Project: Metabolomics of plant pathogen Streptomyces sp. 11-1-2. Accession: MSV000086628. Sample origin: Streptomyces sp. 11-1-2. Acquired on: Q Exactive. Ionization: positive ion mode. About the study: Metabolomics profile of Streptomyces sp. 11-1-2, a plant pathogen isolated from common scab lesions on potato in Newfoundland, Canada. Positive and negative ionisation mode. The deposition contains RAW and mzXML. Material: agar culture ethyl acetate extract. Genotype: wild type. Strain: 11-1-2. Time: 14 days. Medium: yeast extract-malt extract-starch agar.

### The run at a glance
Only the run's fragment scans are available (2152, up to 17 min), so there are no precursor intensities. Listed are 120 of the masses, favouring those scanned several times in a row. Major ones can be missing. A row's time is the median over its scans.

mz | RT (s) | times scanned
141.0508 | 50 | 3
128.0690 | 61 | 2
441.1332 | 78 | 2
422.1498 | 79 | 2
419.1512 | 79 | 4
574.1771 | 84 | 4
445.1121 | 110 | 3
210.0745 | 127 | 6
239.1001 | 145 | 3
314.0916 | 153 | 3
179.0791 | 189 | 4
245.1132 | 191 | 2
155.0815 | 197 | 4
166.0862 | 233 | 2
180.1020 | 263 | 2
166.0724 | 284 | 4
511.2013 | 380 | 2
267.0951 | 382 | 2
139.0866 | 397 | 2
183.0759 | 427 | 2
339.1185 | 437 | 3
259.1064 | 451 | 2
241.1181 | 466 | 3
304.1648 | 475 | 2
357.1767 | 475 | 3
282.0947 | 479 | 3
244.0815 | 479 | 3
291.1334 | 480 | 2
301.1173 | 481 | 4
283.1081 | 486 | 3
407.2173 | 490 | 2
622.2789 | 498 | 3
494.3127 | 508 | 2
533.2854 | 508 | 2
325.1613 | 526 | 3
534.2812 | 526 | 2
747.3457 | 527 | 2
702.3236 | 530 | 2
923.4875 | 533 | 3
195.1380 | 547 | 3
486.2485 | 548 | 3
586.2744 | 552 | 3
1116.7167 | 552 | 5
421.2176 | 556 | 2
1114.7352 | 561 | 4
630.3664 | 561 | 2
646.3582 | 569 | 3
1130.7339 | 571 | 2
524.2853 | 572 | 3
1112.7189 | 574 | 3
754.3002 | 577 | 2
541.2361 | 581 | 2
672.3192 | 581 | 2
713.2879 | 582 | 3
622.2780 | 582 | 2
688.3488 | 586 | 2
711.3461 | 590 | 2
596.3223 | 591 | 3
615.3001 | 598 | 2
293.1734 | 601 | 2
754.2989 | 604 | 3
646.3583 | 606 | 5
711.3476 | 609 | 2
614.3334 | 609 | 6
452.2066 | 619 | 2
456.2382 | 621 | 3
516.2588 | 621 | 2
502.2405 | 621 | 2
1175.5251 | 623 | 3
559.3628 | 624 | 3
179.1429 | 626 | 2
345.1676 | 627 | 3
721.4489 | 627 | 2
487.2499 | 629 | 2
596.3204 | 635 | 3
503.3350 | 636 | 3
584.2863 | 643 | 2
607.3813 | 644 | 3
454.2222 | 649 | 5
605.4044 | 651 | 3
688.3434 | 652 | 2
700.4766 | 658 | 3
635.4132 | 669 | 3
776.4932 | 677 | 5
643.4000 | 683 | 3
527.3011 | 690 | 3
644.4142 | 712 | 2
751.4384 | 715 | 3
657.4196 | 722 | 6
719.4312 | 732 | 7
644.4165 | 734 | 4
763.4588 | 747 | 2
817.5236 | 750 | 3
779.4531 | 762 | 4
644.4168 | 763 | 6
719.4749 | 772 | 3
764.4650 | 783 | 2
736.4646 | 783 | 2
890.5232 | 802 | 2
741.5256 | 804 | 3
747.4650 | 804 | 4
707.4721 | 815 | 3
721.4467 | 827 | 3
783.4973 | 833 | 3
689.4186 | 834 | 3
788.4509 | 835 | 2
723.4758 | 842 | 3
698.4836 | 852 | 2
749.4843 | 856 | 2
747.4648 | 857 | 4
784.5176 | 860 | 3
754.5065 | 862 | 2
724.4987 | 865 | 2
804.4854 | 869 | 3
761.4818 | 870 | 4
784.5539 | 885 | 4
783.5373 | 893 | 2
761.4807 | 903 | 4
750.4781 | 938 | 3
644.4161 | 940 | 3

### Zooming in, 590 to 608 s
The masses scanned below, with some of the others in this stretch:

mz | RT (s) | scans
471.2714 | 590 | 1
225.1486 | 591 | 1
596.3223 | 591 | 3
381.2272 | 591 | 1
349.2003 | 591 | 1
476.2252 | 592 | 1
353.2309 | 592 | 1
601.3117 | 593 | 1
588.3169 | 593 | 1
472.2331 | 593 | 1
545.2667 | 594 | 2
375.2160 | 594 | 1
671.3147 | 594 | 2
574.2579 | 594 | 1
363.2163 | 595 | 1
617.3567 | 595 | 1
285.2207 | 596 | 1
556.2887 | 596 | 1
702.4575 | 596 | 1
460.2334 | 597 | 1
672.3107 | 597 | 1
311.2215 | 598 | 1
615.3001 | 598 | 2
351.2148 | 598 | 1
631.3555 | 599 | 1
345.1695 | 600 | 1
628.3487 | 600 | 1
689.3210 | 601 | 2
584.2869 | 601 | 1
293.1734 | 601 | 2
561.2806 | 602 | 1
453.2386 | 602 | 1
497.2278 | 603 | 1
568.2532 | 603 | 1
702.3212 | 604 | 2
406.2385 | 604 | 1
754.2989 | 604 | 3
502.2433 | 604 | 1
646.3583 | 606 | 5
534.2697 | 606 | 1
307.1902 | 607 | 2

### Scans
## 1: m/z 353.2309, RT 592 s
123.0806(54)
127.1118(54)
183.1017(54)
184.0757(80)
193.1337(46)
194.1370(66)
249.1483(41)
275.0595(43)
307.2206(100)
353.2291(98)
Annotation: Low-mass fragments fit 127.1118 C8H15O+, 123.0806 C8H11O+. No formula scored well. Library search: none.

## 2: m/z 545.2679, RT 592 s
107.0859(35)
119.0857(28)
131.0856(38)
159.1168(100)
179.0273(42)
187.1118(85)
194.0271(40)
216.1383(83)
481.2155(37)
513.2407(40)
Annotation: Tentative formulas, best first: C29H41N2O6S+ 0.59. Under C29H41N2O6S+: assigned product ions: 216.1383 C14H18NO+, 194.0271 C9H8NO2S+, 187.1118 C13H15O+, 179.0273 C8H7N2OS+, 159.1168 C12H15+, 131.0856 C10H11+. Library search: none.

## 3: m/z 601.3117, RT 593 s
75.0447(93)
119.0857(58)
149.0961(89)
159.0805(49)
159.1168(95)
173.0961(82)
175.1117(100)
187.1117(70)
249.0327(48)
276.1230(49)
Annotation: Low-mass fragments fit 173.0961 C12H13O+, 159.1168 C12H15+, 149.0961 C10H13O+, 119.0857 C9H11+. No formula scored well. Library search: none.

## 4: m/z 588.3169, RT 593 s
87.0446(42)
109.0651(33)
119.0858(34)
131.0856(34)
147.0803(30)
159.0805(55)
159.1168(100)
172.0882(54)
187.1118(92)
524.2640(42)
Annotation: Tentative composition C32H46NO9+. Estimated probability 0.58.

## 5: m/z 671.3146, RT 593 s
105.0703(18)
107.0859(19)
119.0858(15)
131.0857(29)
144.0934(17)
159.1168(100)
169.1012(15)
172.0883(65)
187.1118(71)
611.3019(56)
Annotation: Low-mass fragments fit 159.1168 C12H15+, 131.0857 C10H11+, 119.0858 C9H11+, 107.0859 C8H11+, 105.0703 C8H9+. No formula scored well. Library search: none.

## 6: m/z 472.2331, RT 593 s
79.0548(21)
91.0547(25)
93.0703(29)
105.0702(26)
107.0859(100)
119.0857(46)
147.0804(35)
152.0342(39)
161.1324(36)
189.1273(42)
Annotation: Composition C26H34NO7+; not identified further. Estimated probability 0.94.

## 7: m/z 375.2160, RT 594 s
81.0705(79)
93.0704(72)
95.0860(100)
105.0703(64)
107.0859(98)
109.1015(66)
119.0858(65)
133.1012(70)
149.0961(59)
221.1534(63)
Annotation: Assigned product ions: 107.0859 C8H11+, 95.0860 C7H11+, 93.0704 C7H9+, 81.0705 C6H9+. Composition C22H31O5+; not identified further. Estimated probability 0.97.

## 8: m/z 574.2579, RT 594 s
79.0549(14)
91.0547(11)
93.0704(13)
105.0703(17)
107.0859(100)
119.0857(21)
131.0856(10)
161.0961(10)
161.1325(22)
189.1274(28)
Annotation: Low-mass fragments fit 161.1325 C12H17+, 119.0857 C9H11+, 107.0859 C8H11+, 105.0703 C8H9+, 93.0704 C7H9+. Tentative formulas, best first: C37H36NO5+ 0.26. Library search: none.

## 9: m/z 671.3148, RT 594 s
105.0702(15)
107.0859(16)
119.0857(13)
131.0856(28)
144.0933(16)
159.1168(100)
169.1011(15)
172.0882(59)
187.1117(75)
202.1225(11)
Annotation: Low-mass fragments fit 169.1011 C13H13+, 159.1168 C12H15+, 131.0856 C10H11+, 107.0859 C8H11+, 105.0702 C8H9+. Tentative formulas, best first: C33H48N2NaO11+ 0.14. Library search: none.

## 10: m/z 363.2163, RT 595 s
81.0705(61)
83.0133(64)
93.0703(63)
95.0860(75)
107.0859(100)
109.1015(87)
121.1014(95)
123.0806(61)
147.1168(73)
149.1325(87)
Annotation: Tentative composition C21H31O5+. Another ion of the same compound would help confirm this. Estimated probability 0.82.

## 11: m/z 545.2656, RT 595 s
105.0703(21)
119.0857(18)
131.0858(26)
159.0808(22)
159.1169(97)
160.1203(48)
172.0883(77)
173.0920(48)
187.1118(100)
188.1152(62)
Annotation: Low-mass fragments fit 173.0920 C7H13N2O3+, 159.1169 C12H15+, 131.0858 C10H11+, 119.0857 C9H11+, 105.0703 C8H9+. No formula scored well. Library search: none.

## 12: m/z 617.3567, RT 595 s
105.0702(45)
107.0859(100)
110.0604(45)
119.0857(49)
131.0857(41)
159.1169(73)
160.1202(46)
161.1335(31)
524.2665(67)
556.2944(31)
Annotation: Low-mass fragments fit 159.1169 C12H15+, 119.0857 C9H11+, 110.0604 C6H8NO+, 107.0859 C8H11+, 105.0702 C8H9+. No formula scored well. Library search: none.

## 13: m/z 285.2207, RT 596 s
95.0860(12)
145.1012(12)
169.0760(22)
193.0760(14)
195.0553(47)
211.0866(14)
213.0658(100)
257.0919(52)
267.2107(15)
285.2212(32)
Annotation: Neutral losses: H2O to 267.2107. Low-mass fragments fit 145.1012 C11H13+, 95.0860 C7H11+. No formula scored well. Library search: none.

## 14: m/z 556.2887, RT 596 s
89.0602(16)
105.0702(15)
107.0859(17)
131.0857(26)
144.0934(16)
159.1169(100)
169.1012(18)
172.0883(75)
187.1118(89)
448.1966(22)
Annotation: Low-mass fragments fit 169.1012 C13H13+, 159.1169 C12H15+, 131.0857 C10H11+, 107.0859 C8H11+, 89.0602 C4H9O2+. Tentative formulas, best first: C29H43NNaO8+ 0.09. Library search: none.

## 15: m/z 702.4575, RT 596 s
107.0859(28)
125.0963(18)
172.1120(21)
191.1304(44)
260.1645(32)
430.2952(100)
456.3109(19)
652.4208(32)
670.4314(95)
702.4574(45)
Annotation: Peaks explained: 670.4314 C39H60NO8+, 652.4208 C39H58NO7+, 430.2952 C26H40NO4+. Level 4: C40H63NO9 | [M+H]+.

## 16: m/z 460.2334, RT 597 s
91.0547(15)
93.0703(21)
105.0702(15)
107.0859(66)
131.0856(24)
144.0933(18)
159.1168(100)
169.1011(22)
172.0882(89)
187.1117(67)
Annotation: Tentative composition C25H34NO7+. Estimated probability 0.60.

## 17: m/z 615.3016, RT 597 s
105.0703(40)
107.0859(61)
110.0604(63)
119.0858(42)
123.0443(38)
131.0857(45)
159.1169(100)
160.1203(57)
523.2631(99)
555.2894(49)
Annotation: Low-mass fragments fit 159.1169 C12H15+, 131.0857 C10H11+, 119.0858 C9H11+, 110.0604 C6H8NO+, 107.0859 C8H11+. No formula scored well. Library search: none.

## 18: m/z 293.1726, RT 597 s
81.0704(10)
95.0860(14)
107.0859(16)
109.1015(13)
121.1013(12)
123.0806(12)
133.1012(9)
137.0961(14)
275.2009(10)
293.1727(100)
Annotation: C15H26NaO4+; most likely C15H26O4 as [M+Na]+. No structure assigned. Estimated probability 0.81.

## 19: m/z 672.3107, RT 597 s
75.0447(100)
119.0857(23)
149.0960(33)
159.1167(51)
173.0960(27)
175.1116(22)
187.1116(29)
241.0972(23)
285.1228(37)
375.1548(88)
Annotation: Low-mass fragments fit 173.0960 C12H13O+, 159.1167 C12H15+, 149.0960 C10H13O+, 119.0857 C9H11+. No formula scored well. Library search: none.

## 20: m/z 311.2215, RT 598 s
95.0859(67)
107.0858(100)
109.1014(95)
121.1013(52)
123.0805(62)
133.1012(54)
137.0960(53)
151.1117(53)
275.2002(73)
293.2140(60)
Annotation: Peaks explained: 109.1014 C8H13+, 107.0858 C8H11+. Composition C18H31O4+; not identified further. Estimated probability 1.00.

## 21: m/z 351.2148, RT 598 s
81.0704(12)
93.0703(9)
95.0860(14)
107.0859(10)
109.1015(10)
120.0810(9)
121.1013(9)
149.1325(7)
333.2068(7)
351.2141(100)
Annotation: Low-mass fragments fit 120.0810 C8H10N+, 109.1015 C8H13+, 107.0859 C8H11+, 95.0860 C7H11+, 81.0704 C6H9+. No formula scored well. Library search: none.

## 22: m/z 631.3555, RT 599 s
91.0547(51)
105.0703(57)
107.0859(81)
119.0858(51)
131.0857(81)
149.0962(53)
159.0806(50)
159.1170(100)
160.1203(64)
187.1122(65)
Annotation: Low-mass fragments fit 159.1170 C12H15+, 149.0962 C10H13O+, 131.0857 C10H11+, 107.0859 C8H11+, 105.0703 C8H9+. No formula scored well. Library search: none.

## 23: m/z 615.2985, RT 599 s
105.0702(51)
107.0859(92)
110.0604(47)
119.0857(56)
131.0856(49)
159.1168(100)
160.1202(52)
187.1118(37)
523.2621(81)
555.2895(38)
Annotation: Low-mass fragments fit 159.1168 C12H15+, 131.0856 C10H11+, 119.0857 C9H11+, 107.0859 C8H11+, 105.0702 C8H9+. No formula scored well. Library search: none.

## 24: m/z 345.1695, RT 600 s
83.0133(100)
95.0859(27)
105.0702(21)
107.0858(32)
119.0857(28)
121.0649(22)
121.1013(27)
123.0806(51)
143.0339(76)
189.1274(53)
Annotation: Composition C20H25O5+; not identified further. Estimated probability 1.00.

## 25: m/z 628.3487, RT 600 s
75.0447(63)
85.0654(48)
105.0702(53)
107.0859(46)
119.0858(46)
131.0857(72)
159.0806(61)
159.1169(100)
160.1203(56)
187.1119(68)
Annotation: Low-mass fragments fit 159.1169 C12H15+, 131.0857 C10H11+, 119.0858 C9H11+, 105.0702 C8H9+, 85.0654 C5H9O+. Tentative formulas, best first: C35H50NO9+ 0.34. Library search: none.

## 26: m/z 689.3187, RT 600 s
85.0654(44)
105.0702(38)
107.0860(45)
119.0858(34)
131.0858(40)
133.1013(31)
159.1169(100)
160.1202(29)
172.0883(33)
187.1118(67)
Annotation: Low-mass fragments fit 159.1169 C12H15+, 131.0858 C10H11+, 107.0860 C8H11+, 105.0702 C8H9+, 85.0654 C5H9O+. Tentative formulas, best first: C38H49N4O4S2+ 0.46. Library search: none.

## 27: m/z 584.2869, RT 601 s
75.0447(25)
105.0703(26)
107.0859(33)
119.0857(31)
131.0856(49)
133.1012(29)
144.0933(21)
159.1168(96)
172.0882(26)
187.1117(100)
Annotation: Low-mass fragments fit 159.1168 C12H15+, 133.1012 C10H13+, 131.0856 C10H11+, 119.0857 C9H11+, 107.0859 C8H11+. Tentative formulas, best first: C32H42NO9+ 0.13. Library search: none.

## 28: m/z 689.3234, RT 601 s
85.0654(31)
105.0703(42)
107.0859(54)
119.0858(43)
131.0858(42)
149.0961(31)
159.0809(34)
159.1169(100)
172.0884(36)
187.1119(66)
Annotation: Low-mass fragments fit 159.1169 C12H15+, 131.0858 C10H11+, 119.0858 C9H11+, 107.0859 C8H11+, 105.0703 C8H9+. No formula scored well. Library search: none.

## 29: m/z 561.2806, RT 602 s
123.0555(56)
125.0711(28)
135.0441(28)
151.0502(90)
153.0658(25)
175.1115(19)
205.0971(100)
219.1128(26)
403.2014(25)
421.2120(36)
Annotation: Assigned ions: 219.1128 C12H15N2O2+, 205.0971 C11H13N2O2+, 151.0502 C7H7N2O2+, 135.0441 C8H7O2+, 125.0711 C6H9N2O+, 123.0555 C6H7N2O+. [M+H]+ of C29H40N2O9; best candidate, uncertain: Geldanamycin, COC1=C2CC(C)CC(OC)C(O)C(C)C=C(C)C(OC(N)=O)C(OC)C=CC=C(C)C(=O)NC(=CC1=O)C2=O. Estimated probability 0.60. Class: Carboxylic acids and derivatives.
Candidates for C29H40N2O9 [M+H]+, with the chance of each:
- 0.60 Geldanamycin, COC1=C2CC(C)CC(OC)C(O)C(C)C=C(C)C(OC(N)=O)C(OC)C=CC=C(C)C(=O)NC(=CC1=O)C2=O
- 0.08 Herbimycin C, COC1C=CC=C(C)C(=O)NC2=CC(=O)C=C(C2=O)C(OC)C(C)CC(OC)C(O)C(C)C=C(C)C1OC(N)=O
- 0.32 not listed

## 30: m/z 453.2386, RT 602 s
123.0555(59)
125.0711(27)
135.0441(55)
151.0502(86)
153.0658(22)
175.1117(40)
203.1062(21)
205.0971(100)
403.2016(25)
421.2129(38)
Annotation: Neutral losses: CH4O to 421.2129. Fragments: 205.0971 C11H13N2O2+, 151.0502 C7H7N2O2+, 123.0555 C6H7N2O+. Tentative composition C26H33N2O5+. Estimated probability 0.79.

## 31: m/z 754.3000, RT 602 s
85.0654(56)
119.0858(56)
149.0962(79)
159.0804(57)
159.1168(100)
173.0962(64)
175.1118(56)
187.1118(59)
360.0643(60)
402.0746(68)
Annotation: Low-mass fragments fit 159.1168 C12H15+, 159.0804 C11H11O+, 149.0962 C10H13O+, 119.0858 C9H11+, 85.0654 C5H9O+. Tentative formulas, best first: C38H48N3O11S+ 0.14. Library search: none.

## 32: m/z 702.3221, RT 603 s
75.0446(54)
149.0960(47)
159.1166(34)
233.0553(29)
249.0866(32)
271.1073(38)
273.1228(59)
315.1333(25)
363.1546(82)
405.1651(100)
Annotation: Low-mass fragments fit 159.1166 C12H15+, 149.0960 C10H13O+, 75.0446 C3H7O2+. Tentative formulas, best first: C31H54NNaO13P+ 0.15. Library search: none.

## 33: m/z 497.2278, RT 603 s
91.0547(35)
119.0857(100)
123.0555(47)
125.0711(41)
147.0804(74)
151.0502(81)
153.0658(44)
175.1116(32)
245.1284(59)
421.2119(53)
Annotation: Fragment formulas: 421.2119 C25H29N2O4+, 245.1284 C14H17N2O2+, 151.0502 C7H7N2O2+, 147.0804 C10H11O+, 123.0555 C6H7N2O+, 119.0857 C9H11+. Tentative composition C27H33N2O7+. Estimated probability 0.60.

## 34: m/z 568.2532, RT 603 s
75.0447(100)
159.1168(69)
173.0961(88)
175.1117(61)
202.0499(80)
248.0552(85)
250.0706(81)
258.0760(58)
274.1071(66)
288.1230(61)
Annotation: Low-mass fragments fit 159.1168 C12H15+. No formula scored well. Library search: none.

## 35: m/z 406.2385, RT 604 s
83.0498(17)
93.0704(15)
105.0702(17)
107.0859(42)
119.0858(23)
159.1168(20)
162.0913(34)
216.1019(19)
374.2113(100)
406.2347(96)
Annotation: Low-mass fragments fit 162.0913 C10H12NO+, 159.1168 C12H15+, 119.0858 C9H11+, 107.0859 C8H11+, 105.0702 C8H9+. Tentative formulas, best first: C26H32NO3+ 0.36. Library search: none.

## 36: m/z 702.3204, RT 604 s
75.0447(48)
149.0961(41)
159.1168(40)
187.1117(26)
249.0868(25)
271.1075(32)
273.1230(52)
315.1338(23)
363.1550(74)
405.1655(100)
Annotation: Low-mass fragments fit 159.1168 C12H15+, 149.0961 C10H13O+. Tentative formulas, best first: C39H45FN3O8+ 0.84. The first would be C39H44FN3O8 as [M+H]+. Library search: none.

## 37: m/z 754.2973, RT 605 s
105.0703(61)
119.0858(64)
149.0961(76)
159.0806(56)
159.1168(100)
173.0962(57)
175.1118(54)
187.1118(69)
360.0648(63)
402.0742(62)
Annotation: Low-mass fragments fit 159.1168 C12H15+, 149.0961 C10H13O+, 119.0858 C9H11+, 105.0703 C8H9+. Tentative formulas, best first: C42H48N3O6S2+ 0.08. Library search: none.

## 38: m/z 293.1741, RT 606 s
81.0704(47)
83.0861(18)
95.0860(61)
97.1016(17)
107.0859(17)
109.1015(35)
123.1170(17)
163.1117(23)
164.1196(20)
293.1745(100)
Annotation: Composition C17H25O4+; not identified further. Estimated probability 0.99.

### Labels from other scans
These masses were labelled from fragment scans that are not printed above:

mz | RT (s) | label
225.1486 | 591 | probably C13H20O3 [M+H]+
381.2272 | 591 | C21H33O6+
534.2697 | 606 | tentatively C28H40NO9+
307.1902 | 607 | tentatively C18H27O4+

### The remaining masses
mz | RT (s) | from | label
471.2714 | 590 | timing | probably [2M+Na]+ of the molecule that gives 225.1486 (C13H20O3)
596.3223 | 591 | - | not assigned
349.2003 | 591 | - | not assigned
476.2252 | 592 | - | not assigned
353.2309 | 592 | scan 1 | not assigned
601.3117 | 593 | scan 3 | not assigned
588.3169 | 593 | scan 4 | tentatively C32H46NO9+
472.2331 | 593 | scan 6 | C26H34NO7+
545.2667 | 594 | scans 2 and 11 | not assigned
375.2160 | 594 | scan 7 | C22H31O5+
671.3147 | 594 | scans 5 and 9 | not assigned
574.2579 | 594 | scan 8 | not assigned
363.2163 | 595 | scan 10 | tentatively C21H31O5+
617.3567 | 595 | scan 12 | not assigned
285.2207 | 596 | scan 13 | not assigned
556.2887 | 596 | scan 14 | not assigned
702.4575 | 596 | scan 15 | probably C40H63NO9 [M+H]+
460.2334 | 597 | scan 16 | tentatively C25H34NO7+
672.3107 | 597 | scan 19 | not assigned
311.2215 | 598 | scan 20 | C18H31O4+
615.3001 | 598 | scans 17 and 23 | not assigned
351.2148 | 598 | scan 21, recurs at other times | not assigned (perhaps background, or a peak's tail)
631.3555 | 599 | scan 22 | not assigned
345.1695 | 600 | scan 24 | C20H25O5+
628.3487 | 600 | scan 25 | not assigned
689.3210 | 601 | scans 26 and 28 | not assigned
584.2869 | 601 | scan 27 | not assigned
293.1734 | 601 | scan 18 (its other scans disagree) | probably C15H26O4 [M+Na]+
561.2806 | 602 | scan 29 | tentatively Geldanamycin, C29H40N2O9 [M+H]+
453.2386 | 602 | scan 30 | tentatively C26H33N2O5+
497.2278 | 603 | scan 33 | tentatively C27H33N2O7+
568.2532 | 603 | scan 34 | not assigned
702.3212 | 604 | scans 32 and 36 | not assigned
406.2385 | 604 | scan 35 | not assigned
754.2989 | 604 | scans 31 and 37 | not assigned
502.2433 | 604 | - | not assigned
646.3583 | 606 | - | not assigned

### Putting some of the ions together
- At 591 s, 2 masses probably come from one molecule, C13H20O3: 225.1486 [M+H]+ and 471.2714 [2M+Na]+.